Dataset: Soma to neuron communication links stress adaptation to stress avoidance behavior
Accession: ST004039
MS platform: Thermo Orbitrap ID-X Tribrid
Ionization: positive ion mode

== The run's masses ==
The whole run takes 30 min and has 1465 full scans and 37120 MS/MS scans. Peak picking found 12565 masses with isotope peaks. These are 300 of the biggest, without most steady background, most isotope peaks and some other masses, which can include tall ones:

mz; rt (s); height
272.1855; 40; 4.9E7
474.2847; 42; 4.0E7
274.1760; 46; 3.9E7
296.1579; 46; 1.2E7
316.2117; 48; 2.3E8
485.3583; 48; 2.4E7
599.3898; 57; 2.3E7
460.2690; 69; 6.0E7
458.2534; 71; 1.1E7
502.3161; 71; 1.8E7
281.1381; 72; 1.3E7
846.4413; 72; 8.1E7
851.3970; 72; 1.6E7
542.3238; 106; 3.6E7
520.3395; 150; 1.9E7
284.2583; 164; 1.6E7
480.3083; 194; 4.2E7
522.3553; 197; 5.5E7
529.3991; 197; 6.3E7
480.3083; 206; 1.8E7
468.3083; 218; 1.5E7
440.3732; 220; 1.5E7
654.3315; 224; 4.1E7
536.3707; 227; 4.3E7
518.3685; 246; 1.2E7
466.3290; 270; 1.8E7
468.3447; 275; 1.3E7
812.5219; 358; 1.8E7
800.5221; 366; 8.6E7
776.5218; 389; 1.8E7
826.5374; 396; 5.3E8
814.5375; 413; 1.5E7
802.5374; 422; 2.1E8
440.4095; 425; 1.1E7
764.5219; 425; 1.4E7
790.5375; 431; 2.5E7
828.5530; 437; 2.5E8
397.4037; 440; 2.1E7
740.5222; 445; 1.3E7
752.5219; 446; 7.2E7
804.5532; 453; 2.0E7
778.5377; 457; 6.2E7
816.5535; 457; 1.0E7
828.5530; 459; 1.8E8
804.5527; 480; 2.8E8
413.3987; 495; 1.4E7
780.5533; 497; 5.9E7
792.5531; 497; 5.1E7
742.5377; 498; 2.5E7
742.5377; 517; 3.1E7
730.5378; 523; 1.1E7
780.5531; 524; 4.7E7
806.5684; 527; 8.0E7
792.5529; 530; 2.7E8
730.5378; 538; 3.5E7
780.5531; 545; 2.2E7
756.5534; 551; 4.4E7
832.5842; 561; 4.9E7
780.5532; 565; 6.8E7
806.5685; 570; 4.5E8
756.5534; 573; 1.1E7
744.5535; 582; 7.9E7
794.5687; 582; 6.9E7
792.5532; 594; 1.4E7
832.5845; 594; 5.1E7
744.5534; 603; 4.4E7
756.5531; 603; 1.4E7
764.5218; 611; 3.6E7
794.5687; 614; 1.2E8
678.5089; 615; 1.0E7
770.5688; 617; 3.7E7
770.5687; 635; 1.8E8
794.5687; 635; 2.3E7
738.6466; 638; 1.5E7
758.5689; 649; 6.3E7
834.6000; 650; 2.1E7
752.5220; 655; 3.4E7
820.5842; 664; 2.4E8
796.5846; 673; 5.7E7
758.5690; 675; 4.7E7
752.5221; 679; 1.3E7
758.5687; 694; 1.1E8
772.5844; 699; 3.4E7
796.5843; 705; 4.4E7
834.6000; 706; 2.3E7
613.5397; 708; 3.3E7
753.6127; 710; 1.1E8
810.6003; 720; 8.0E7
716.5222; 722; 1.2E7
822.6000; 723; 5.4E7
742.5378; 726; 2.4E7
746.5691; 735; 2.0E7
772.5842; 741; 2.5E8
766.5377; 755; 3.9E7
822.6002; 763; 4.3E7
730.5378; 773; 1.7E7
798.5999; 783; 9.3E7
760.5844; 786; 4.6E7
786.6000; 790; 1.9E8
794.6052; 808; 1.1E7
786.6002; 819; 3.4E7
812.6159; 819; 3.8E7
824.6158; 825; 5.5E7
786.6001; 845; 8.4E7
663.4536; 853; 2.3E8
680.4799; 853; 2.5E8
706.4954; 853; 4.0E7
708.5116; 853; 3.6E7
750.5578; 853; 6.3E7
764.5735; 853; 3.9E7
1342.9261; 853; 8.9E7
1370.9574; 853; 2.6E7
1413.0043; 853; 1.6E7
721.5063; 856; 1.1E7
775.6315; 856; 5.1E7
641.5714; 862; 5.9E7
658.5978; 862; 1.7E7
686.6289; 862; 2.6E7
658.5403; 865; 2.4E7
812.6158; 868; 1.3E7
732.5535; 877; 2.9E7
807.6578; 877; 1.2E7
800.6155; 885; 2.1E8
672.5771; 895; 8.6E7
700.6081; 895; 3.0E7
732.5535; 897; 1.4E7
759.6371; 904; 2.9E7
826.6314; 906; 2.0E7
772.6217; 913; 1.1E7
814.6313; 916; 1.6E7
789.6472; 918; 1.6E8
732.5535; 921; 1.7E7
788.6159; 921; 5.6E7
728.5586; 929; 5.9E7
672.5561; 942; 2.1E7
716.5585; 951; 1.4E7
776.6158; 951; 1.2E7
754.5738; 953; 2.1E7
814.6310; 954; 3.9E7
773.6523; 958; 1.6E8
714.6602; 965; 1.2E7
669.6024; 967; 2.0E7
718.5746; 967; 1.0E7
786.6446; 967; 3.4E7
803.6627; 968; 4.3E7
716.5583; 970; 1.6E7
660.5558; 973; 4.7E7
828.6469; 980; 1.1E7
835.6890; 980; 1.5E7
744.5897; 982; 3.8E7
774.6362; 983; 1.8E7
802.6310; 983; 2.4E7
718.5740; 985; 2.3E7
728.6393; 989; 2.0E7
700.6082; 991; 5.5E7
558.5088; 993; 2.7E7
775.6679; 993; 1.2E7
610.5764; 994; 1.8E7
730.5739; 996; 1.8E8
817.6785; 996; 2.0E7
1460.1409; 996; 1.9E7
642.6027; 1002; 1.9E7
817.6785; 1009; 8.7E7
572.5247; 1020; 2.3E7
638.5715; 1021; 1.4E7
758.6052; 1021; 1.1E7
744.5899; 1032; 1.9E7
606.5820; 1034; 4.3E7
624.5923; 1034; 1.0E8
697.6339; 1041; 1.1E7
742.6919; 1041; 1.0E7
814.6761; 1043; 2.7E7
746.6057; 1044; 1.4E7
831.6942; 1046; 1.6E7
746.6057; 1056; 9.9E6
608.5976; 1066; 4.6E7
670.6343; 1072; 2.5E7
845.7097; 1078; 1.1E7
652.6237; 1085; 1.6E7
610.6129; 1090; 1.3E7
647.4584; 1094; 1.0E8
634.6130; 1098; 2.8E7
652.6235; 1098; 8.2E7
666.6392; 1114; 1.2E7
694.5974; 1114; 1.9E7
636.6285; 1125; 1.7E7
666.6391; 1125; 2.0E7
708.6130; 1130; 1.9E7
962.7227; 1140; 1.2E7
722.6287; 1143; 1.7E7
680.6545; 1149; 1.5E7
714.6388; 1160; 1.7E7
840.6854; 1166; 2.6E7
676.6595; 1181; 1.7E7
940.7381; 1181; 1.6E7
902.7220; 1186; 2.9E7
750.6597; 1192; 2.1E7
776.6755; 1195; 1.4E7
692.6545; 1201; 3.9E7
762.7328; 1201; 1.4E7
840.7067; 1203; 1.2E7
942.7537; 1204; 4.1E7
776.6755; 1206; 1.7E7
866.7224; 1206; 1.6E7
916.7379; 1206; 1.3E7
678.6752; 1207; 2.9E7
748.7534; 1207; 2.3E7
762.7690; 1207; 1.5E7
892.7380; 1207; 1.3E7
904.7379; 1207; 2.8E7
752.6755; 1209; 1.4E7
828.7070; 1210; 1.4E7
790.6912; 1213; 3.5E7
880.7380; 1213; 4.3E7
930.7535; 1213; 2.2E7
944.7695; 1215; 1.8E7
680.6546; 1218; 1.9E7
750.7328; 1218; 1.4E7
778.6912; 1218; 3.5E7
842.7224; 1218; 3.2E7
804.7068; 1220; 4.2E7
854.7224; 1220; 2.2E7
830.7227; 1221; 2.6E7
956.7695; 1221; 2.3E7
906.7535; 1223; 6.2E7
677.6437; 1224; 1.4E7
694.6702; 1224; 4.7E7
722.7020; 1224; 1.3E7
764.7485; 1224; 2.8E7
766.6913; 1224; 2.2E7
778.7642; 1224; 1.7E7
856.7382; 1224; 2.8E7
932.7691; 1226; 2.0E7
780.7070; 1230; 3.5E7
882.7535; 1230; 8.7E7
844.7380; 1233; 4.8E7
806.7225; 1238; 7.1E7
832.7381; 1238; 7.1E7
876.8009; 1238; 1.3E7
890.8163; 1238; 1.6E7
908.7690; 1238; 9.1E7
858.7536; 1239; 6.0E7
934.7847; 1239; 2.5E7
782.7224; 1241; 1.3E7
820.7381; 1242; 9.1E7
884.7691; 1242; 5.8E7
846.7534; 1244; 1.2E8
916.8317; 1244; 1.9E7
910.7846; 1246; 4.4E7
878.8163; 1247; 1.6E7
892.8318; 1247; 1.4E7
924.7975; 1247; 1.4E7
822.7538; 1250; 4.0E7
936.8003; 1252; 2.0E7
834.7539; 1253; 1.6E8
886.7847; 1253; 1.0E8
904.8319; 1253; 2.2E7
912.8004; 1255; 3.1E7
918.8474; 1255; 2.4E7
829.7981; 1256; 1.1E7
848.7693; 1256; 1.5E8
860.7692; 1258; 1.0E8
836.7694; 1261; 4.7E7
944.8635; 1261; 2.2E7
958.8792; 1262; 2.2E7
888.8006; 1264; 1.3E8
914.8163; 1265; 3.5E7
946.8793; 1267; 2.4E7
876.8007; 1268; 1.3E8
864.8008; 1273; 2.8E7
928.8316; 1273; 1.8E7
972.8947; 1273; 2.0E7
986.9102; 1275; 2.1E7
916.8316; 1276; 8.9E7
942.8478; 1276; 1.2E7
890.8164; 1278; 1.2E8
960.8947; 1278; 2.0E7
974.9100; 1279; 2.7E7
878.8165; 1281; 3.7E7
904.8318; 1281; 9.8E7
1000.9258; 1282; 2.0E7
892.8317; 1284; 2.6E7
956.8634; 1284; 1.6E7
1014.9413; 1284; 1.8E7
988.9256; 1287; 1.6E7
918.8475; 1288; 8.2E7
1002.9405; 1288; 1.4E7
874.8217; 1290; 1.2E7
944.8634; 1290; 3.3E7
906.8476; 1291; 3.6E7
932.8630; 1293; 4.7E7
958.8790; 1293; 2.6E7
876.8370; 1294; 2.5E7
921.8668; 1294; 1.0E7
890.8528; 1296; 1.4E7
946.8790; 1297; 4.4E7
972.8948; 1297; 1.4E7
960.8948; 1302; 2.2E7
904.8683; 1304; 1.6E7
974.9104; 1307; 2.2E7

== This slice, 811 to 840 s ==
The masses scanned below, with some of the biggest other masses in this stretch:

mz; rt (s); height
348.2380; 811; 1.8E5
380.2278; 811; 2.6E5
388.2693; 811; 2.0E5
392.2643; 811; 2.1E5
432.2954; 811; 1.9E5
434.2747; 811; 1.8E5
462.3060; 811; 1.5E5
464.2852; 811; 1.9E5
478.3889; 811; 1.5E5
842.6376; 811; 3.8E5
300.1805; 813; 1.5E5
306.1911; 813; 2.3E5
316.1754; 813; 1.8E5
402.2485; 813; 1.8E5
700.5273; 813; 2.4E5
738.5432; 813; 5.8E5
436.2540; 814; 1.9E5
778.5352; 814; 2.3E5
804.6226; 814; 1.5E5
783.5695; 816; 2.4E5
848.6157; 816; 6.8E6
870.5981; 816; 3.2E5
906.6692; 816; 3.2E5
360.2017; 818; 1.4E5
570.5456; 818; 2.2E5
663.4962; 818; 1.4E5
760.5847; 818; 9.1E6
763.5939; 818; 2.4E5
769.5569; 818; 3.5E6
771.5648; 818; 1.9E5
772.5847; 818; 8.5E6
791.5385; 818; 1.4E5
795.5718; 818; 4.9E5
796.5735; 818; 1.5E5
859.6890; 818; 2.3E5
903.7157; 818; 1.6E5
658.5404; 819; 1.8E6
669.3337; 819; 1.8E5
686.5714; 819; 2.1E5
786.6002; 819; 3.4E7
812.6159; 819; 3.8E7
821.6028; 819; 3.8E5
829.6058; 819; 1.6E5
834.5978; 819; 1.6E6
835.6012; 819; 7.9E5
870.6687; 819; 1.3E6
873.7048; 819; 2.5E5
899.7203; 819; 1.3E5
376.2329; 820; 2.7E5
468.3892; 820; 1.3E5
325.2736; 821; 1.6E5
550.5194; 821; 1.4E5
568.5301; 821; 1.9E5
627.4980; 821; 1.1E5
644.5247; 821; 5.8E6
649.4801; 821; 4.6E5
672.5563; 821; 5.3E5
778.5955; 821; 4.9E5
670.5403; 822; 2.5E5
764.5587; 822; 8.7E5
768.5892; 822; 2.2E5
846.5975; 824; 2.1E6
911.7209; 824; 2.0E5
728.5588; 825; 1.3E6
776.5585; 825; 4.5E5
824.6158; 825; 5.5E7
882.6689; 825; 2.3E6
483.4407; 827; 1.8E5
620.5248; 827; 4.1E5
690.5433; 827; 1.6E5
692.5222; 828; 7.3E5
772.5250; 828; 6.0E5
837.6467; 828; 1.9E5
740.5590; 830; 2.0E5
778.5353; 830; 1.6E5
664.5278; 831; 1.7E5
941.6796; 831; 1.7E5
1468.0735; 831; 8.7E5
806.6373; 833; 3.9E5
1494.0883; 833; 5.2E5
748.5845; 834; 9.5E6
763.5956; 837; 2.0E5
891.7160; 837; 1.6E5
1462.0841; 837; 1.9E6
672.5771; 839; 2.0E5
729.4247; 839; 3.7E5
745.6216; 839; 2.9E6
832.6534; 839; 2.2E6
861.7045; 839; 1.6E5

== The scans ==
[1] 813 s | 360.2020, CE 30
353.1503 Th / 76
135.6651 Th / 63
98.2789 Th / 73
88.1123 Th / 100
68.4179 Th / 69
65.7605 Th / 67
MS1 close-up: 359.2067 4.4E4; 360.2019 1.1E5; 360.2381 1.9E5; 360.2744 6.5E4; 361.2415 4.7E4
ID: Ion formula probably C17H30NO7+. Another ion of the same compound would help confirm this. Some main peaks are unassigned, so the spectrum may be mixed. The spectrum may be mixed.

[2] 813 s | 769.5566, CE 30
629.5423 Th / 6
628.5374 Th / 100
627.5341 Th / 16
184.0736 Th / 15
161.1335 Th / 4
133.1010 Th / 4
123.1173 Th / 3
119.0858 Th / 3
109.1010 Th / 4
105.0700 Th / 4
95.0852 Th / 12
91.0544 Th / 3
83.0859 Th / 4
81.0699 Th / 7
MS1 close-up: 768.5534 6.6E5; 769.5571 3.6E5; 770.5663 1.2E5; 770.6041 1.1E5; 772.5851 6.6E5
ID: The ion is C43H79NO8P+. What was isolated is the M+1 isotope of that ion.

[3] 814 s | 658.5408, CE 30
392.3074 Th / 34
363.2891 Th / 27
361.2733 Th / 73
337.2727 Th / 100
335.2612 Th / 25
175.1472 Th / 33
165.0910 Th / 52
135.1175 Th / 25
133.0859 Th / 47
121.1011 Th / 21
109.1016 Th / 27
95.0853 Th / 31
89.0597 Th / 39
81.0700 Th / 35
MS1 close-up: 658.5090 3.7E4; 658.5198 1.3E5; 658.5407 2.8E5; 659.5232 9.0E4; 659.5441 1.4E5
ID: Likely formula C41H68O5 ([M+NH4]+, ion C41H72NO5+). (p = 0.95). Likely class: Glycerolipids.
Assigned peaks:
81.0700: C6H9+
95.0853: C7H11+
109.1016: C8H13+
121.1011: C9H13+
165.0910: C10H13O2+
175.1472: C13H19+
337.2727: C21H37O3+
361.2733: C23H37O3+
363.2891: C23H39O3+

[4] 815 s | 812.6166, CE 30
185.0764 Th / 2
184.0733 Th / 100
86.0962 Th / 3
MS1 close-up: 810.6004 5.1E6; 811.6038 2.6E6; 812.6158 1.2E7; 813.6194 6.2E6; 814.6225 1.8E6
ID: [M+H]+ of PC 38:3, C46H86NO8P. (p = 0.96).
Assigned peaks:
184.0733: C5H15NO4P+

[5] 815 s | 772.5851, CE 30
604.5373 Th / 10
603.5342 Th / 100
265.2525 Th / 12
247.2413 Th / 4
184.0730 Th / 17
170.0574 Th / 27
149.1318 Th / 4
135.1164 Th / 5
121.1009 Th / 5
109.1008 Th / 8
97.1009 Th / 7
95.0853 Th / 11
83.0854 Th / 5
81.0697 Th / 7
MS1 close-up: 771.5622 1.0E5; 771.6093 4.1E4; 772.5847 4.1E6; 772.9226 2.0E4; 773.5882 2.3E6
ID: Likely formula C43H82NO8P ([M+H]+, ion C43H83NO8P+). (p = 0.99). Likely class: Glycerophospholipids.
Structure candidates for C43H82NO8P [M+H]+, most likely first:
CCCCCCCCC=CCCCCCCCC(=O)OCC(COP(=O)(O)OCCN(C)C)OC(=O)CCCCCCCC=CCCCCCCCC, p=0.12
other, p=0.88
Assigned peaks:
81.0697: C6H9+
83.0854: C6H11+
95.0853: C7H11+
97.1009: C7H13+
109.1008: C8H13+
121.1009: C9H13+
135.1164: C10H15+
170.0574: C4H13NO4P+
184.0730: C5H15NO4P+
265.2525: C18H33O+
603.5342: C39H71O4+ (C4H12NO4P lost)

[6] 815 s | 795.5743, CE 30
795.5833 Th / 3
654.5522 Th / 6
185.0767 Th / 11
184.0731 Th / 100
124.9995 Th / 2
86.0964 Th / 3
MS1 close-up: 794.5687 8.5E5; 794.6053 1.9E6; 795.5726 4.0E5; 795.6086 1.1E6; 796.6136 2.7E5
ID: The ion is C45H81NO8P+. (p = 0.98) Likely class: Glycerophospholipids. What was isolated is the M+1 isotope of that ion. The spectrum may be mixed.

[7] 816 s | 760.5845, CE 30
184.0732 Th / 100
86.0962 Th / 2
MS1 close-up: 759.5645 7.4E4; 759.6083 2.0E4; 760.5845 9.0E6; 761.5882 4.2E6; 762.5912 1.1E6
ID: Likely formula C42H82NO8P ([M+H]+, ion C42H83NO8P+). (p = 0.94). Likely class: Glycerophospholipids.
Assigned peaks:
184.0732: C5H15NO4P+

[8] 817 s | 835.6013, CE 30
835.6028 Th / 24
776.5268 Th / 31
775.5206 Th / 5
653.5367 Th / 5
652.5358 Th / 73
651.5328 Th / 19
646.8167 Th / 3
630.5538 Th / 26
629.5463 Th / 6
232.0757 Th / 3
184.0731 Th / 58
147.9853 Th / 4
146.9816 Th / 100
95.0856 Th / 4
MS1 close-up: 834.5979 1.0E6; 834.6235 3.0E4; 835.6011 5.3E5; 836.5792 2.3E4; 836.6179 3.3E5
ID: Ion formula probably C48H85NO8P+. What was isolated is the M+1 isotope of that ion.

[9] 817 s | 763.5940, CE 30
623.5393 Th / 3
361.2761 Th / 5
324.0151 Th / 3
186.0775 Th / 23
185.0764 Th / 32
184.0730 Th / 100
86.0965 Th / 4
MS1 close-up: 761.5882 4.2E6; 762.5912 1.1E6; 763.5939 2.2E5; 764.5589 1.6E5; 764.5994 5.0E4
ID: Ion formula probably C41H84N2O8P+. (p = 0.68).
Assigned peaks:
86.0965: C5H12N+
184.0730: C5H15NO4P+

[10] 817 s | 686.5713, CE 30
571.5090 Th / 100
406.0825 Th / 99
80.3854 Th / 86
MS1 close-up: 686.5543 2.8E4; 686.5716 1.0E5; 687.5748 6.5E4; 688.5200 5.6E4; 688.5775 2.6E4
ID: Ion formula probably C43H76NO5+. This scan alone may not settle the call. Some main peaks are unassigned, so the spectrum may be mixed.

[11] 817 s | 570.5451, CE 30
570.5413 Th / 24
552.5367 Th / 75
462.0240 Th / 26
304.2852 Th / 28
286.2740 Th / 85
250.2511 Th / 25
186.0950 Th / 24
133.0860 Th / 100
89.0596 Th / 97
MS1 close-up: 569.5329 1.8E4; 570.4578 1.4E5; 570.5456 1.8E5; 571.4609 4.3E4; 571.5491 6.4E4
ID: Likely formula C35H71NO4 ([M+H]+, ion C35H72NO4+). (p = 0.92). Likely class: Sphingolipids.
Assigned peaks:
286.2740: C17H36NO2+
570.5413: C35H72NO4+ (precursor)

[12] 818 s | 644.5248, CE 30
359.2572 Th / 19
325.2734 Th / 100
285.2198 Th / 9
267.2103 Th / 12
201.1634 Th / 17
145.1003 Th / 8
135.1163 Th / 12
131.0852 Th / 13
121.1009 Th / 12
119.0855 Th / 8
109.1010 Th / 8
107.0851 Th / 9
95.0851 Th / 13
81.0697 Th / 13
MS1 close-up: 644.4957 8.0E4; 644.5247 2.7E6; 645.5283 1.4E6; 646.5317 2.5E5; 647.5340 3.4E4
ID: Likely formula C40H66O5 ([M+NH4]+, ion C40H70NO5+). (p = 1.00). Likely class: Glycerolipids.
Assigned peaks:
81.0697: C6H9+
95.0851: C7H11+
107.0851: C8H11+
109.1010: C8H13+
119.0855: C9H11+
121.1009: C9H13+
131.0852: C10H11+
135.1163: C10H15+
145.1003: C11H13+
201.1634: C15H21+
267.2103: C20H27+
285.2198: C20H29O+
325.2734: C20H37O3+
359.2572: C23H35O3+

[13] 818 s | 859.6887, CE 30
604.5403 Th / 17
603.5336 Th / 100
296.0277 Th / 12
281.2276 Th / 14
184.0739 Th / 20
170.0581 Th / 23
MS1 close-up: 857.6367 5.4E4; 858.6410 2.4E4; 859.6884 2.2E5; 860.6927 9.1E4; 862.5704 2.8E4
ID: Probably PC 40:2, C48H92NO8P, as [M+NH4]+. (p = 0.77).
Assigned peaks:
170.0581: C4H13NO4P+
184.0739: C5H15NO4P+
603.5336: C39H71O4+
604.5403: C35H75NO4P+

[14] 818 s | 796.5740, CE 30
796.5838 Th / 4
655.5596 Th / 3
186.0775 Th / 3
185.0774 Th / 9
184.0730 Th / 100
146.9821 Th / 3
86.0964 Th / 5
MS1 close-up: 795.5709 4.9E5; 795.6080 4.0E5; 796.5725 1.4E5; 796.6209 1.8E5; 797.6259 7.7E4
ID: Ion formula probably C45H81NO8P+. The spectrum may be mixed.

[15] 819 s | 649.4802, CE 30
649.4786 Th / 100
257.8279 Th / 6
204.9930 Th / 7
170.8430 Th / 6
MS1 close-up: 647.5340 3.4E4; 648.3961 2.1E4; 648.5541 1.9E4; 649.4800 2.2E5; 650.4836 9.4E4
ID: Elutes with scan 12, and the two masses fit one molecule, C40H66O5, as [M+NH4]+ there and [M+Na]+ here. That would make the ion C40H66NaO5+.

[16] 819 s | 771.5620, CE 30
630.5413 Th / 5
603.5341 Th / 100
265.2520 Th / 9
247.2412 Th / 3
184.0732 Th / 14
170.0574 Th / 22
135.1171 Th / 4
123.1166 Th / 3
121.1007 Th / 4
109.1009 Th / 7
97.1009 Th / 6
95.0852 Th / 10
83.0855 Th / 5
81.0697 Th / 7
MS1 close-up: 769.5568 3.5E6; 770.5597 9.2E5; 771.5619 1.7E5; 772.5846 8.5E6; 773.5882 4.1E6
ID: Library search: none. Formula: undetermined. By mass alone: 109.1009 C8H13+, 97.1009 C7H13+, 95.0852 C7H11+, 81.0697 C6H9+.

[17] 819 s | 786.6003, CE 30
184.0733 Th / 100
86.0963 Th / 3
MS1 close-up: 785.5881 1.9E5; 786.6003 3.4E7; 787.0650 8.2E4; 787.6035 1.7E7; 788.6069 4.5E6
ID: The ion is C44H85NO8P+. (p = 1.00). Likely class: Glycerophospholipids.
Assigned peaks:
184.0733: C5H15NO4P+

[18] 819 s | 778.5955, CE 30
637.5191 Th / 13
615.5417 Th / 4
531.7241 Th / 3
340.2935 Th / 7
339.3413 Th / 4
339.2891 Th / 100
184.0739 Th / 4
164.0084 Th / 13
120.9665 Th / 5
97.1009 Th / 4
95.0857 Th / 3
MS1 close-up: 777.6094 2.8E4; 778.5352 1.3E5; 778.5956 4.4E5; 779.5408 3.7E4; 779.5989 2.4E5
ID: Ion formula probably C42H85NO9P+.
Assigned peaks:
339.2891: C21H39O3+

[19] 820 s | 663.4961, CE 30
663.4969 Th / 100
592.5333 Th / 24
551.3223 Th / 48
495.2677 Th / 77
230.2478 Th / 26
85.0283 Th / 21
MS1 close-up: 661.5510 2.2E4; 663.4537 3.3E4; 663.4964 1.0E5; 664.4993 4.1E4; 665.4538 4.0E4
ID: Appears at about the same time as scan 3, and together they fit one molecule, C41H68O5, as [M+NH4]+ there and [M+Na]+ here. The ion is then C41H68NaO5+.

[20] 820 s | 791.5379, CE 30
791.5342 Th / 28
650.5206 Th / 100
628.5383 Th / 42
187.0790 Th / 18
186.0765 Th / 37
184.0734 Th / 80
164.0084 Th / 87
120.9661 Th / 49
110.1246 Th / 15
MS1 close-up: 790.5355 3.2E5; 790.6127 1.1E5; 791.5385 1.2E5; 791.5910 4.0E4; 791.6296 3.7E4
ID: Ion formula probably C43H78NNaO8P+. What was isolated is the M+1 isotope of that ion.

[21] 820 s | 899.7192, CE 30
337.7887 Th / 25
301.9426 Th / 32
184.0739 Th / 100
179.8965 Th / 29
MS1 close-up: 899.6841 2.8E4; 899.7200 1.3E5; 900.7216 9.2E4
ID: Ion formula probably C51H100N2O8P+. This scan alone may not settle the call.

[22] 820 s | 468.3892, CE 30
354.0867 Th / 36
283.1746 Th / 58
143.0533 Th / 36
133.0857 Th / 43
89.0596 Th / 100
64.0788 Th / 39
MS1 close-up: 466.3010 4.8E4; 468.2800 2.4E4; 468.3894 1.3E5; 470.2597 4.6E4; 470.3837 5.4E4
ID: Likely formula C24H50O7 ([M+NH4]+, ion C24H54NO7+). (p = 0.73). Likely class: Organooxygen compounds.
Structure candidates for C24H50O7 [M+NH4]+, most likely first:
Hexaethylene glycol monododecyl ether, CCCCCCCCCCCCOCCOCCOCCOCCOCCOCCO, p=0.14
CCCCCCCCCCC(C)OCCOCCOCCOCCOCCOCCO (in silico), p=0.10
CC(C)CC(C)CC(CC(C)C)OCCOCCOCCOCCOCCOCCO, p=0.05
other, p=0.71
Assigned peaks:
283.1746: C12H27O7+ (C12H27N lost)

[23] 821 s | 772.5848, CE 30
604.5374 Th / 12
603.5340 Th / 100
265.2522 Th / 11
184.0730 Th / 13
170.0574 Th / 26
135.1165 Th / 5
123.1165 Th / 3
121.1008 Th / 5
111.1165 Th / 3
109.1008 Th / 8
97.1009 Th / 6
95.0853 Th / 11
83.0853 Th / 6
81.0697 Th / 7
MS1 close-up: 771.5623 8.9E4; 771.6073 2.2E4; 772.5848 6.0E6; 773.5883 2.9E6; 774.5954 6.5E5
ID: Likely formula C43H82NO8P ([M+H]+, ion C43H83NO8P+). (p = 0.99). Likely class: Glycerophospholipids.
Structure candidates for C43H82NO8P [M+H]+, most likely first:
CCCCCCCCC=CCCCCCCCC(=O)OCC(COP(=O)(O)OCCN(C)C)OC(=O)CCCCCCCC=CCCCCCCCC, p=0.12
other, p=0.88
Assigned peaks:
81.0697: C6H9+
83.0853: C6H11+
95.0853: C7H11+
97.1009: C7H13+
109.1008: C8H13+
121.1008: C9H13+
135.1165: C10H15+
170.0574: C4H13NO4P+
184.0730: C5H15NO4P+
265.2522: C18H33O+
603.5340: C39H71O4+ (C4H12NO4P lost)

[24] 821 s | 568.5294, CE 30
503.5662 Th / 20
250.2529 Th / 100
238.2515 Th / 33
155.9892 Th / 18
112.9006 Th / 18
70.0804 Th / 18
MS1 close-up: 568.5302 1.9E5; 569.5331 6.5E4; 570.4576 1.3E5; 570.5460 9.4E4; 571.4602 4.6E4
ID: Tentatively the lipid Cer 35:1;O3 (C35H69NO4, [M+H]+). (p = 0.57).
Assigned peaks:
238.2515: C16H32N+
250.2529: C17H32N+

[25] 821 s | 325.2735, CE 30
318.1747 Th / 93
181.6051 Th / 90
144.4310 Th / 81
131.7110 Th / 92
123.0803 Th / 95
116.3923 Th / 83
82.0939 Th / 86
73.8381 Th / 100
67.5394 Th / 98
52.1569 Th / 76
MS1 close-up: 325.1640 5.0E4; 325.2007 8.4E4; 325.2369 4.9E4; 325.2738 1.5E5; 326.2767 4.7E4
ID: Elutes with scan 12, whose fragments include this mass, so it may be a piece broken off in the ion source. Going by this scan only: Ion formula probably C20H37O3+. May be an in-source fragment. Some main peaks are unassigned, so the spectrum may be mixed. The spectrum may be mixed.

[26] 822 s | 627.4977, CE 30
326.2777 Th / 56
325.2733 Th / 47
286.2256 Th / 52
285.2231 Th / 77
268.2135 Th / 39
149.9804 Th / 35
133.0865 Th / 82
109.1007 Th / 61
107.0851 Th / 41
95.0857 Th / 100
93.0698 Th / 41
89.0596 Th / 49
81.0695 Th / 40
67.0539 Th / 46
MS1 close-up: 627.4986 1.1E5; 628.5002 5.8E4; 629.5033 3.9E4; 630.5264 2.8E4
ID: Elutes with scan 12, and together they fit one molecule, C40H66O5, as [M+NH4]+ there and [M+H]+ here. That would make the ion C40H67O5+.
Assigned peaks:
67.0539: C5H7+
81.0695: C6H9+
93.0698: C7H9+
95.0857: C7H11+
107.0851: C8H11+
109.1007: C8H13+
325.2733: C20H37O3+

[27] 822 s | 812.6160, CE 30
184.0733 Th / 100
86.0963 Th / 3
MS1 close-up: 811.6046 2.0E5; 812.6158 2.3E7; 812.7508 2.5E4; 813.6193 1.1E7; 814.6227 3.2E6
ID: [M+H]+ of PC 38:3, C46H86NO8P. (p = 0.96).
Assigned peaks:
184.0733: C5H15NO4P+

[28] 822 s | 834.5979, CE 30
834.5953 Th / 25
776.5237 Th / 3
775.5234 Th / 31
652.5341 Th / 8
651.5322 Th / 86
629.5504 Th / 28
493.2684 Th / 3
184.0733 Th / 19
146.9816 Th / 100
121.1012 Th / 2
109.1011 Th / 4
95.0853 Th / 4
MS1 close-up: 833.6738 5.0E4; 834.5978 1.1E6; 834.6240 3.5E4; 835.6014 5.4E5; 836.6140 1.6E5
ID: Ion formula probably C46H86NNaO8P+. (p = 0.59). Likely class: Glycerophospholipids.
Assigned peaks:
95.0853: C7H11+
146.9816: C2H5NaO4P+
629.5504: C41H73O4+
775.5234: C43H77NaO8P+ (C3H9N lost)
834.5953: C46H86NNaO8P+ (precursor)

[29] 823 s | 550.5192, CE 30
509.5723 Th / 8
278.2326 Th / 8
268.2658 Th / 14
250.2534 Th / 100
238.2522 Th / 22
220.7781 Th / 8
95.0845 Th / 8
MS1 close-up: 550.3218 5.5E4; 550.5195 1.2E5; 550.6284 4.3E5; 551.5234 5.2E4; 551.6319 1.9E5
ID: Ion formula probably C35H68NO3+. Another ion of the same compound would help confirm this. (p = 0.79) The spectrum may be mixed.
Assigned peaks:
95.0845: C7H11+
238.2522: C16H32N+
250.2534: C17H32N+

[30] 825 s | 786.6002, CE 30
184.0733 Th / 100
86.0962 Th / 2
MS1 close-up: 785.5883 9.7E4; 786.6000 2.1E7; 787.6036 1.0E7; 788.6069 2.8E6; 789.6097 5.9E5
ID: The ion is C44H85NO8P+. (p = 1.00). Likely class: Glycerophospholipids.
Assigned peaks:
184.0733: C5H15NO4P+

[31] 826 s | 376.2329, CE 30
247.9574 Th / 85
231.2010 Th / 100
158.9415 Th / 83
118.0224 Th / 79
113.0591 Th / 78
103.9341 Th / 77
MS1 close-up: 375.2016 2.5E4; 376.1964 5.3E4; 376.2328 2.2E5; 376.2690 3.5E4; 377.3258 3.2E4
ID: Ion formula probably C18H34NO7+. This scan alone may not settle the call. Some main peaks are unassigned, so the spectrum may be mixed.

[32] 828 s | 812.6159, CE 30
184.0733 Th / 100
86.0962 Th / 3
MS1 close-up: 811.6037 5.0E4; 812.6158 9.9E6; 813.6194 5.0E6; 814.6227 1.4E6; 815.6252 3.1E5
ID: [M+H]+ of PC 38:3, C46H86NO8P. (p = 0.96).
Assigned peaks:
184.0733: C5H15NO4P+

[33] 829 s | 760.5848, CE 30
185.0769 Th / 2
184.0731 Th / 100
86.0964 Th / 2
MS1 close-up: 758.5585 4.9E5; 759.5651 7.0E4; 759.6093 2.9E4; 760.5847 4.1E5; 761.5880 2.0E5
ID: Lipid: PC 34:1 (C42H82NO8P, [M+H]+).
Assigned peaks:
184.0731: C5H15NO4P+

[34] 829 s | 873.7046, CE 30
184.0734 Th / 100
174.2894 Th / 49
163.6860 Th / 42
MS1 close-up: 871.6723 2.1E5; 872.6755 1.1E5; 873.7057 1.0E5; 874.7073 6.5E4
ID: Ion formula probably C49H98N2O8P+.
Assigned peaks:
184.0734: C5H15NO4P+

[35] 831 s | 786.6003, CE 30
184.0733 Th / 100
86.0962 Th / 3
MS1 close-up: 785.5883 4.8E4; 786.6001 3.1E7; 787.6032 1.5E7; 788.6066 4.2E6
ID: The ion is C44H85NO8P+. (p = 1.00). Likely class: Glycerophospholipids.
Assigned peaks:
184.0733: C5H15NO4P+

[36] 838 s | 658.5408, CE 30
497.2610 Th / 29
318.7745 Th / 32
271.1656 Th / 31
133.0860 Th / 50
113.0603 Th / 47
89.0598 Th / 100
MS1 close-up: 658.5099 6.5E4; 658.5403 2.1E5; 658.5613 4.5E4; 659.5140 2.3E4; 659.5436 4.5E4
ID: Ion formula probably C41H72NO5+.
Assigned peaks:
113.0603: C6H9O2+

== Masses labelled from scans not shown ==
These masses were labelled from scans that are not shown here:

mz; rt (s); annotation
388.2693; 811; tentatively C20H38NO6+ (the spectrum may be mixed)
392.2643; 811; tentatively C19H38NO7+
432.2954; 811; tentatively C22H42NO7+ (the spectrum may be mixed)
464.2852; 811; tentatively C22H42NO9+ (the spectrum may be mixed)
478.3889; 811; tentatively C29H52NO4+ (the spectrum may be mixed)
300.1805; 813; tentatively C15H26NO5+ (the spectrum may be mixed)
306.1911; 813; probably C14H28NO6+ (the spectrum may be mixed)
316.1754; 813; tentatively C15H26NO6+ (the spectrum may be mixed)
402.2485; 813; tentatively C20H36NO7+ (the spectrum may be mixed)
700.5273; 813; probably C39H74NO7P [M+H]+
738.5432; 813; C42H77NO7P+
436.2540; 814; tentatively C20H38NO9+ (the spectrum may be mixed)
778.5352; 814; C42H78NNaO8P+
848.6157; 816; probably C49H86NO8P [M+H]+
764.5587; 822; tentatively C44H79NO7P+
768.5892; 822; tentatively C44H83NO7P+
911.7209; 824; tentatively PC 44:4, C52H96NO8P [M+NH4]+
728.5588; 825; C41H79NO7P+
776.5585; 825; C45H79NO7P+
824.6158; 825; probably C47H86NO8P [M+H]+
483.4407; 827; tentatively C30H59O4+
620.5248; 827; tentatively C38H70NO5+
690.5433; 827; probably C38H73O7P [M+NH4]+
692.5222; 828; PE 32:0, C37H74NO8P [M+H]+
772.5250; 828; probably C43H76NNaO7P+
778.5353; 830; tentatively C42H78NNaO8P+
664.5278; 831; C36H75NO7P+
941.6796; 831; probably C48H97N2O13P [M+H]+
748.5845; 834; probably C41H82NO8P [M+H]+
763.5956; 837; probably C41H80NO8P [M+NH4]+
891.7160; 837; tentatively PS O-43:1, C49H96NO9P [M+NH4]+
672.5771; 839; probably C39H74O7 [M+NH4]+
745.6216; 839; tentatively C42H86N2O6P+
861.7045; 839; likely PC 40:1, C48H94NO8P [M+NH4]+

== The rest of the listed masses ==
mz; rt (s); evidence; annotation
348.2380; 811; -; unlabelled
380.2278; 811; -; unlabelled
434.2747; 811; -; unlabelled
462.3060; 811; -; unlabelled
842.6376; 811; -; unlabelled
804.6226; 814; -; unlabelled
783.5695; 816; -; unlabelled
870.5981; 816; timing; probably [M+Na]+ of the molecule that gives 848.6157 (C49H86NO8P)
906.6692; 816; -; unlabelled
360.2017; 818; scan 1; tentatively C17H30NO7+ (the spectrum may be mixed)
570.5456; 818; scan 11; probably C35H71NO4 [M+H]+
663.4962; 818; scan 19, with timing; probably [M+Na]+ of the molecule that gives 658.5404 (C41H68O5)
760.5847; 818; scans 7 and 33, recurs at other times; PC 34:1, C42H82NO8P [M+H]+ (perhaps background, or a peak's tail)
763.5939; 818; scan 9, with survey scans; probably an isotope peak of 760.5847, and not the ion that its scan alone suggests
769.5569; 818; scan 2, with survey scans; probably an isotope peak of 768.5534
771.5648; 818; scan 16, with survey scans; probably an isotope peak of 768.5534
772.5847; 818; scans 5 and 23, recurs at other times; probably C43H82NO8P [M+H]+ (perhaps background, or a peak's tail)
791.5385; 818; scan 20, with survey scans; probably an isotope peak of 790.5356
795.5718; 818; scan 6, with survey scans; probably an isotope peak of 794.5681
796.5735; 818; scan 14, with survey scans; probably an isotope peak of 794.5681
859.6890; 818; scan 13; likely PC 40:2, C48H92NO8P [M+NH4]+
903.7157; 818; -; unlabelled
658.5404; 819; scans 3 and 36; probably C41H68O5 [M+NH4]+
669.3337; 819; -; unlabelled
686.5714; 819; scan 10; tentatively C43H76NO5+ (the spectrum may be mixed)
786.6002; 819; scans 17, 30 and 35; C44H85NO8P+
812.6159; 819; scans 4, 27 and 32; PC 38:3, C46H86NO8P [M+H]+
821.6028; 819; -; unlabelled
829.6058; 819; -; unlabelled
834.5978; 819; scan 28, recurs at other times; tentatively C46H86NNaO8P+ (perhaps background, or a peak's tail)
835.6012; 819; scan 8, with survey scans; probably an isotope peak of 834.5978
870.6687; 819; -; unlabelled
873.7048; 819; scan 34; tentatively C49H98N2O8P+
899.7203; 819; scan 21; tentatively C51H100N2O8P+
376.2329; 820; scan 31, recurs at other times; tentatively C18H34NO7+ (the spectrum may be mixed) (perhaps background, or a peak's tail)
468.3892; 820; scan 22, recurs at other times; probably C24H50O7 [M+NH4]+ (perhaps background, or a peak's tail)
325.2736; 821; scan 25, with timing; C20H37O3+, probably an in-source fragment of the molecule that gives 644.5247 (C40H66O5)
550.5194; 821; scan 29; tentatively C35H68NO3+ (the spectrum may be mixed)
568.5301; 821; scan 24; tentatively Cer 35:1;O3, C35H69NO4 [M+H]+
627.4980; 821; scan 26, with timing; probably [M+H]+ of the molecule that gives 644.5247 (C40H66O5)
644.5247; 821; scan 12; probably C40H66O5 [M+NH4]+
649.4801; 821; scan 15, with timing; probably [M+Na]+ of the molecule that gives 644.5247 (C40H66O5)
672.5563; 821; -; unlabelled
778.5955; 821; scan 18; tentatively C42H85NO9P+
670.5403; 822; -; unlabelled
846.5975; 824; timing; probably [M+Na]+ of the molecule that gives 824.6158 (C47H86NO8P)
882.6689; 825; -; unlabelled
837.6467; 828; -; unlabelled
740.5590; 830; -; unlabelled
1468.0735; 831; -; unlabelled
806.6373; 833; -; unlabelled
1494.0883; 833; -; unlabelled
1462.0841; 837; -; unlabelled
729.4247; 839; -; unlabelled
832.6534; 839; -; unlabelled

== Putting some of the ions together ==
- At 816 s, 2 masses probably come from one molecule, C49H86NO8P: 848.6157 [M+H]+ and 870.5981 [M+Na]+.
- At 819 s, 2 masses probably come from one molecule, C41H68O5: 658.5404 [M+NH4]+ and 663.4962 [M+Na]+.
- At 821 s, 4 masses probably come from one molecule, C40H66O5: 644.5247 [M+NH4]+, 627.4980 [M+H]+, 649.4801 [M+Na]+ and 325.2736 fragment.
- At 825 s, 2 masses probably come from one molecule, C47H86NO8P: 824.6158 [M+H]+ and 846.5975 [M+Na]+.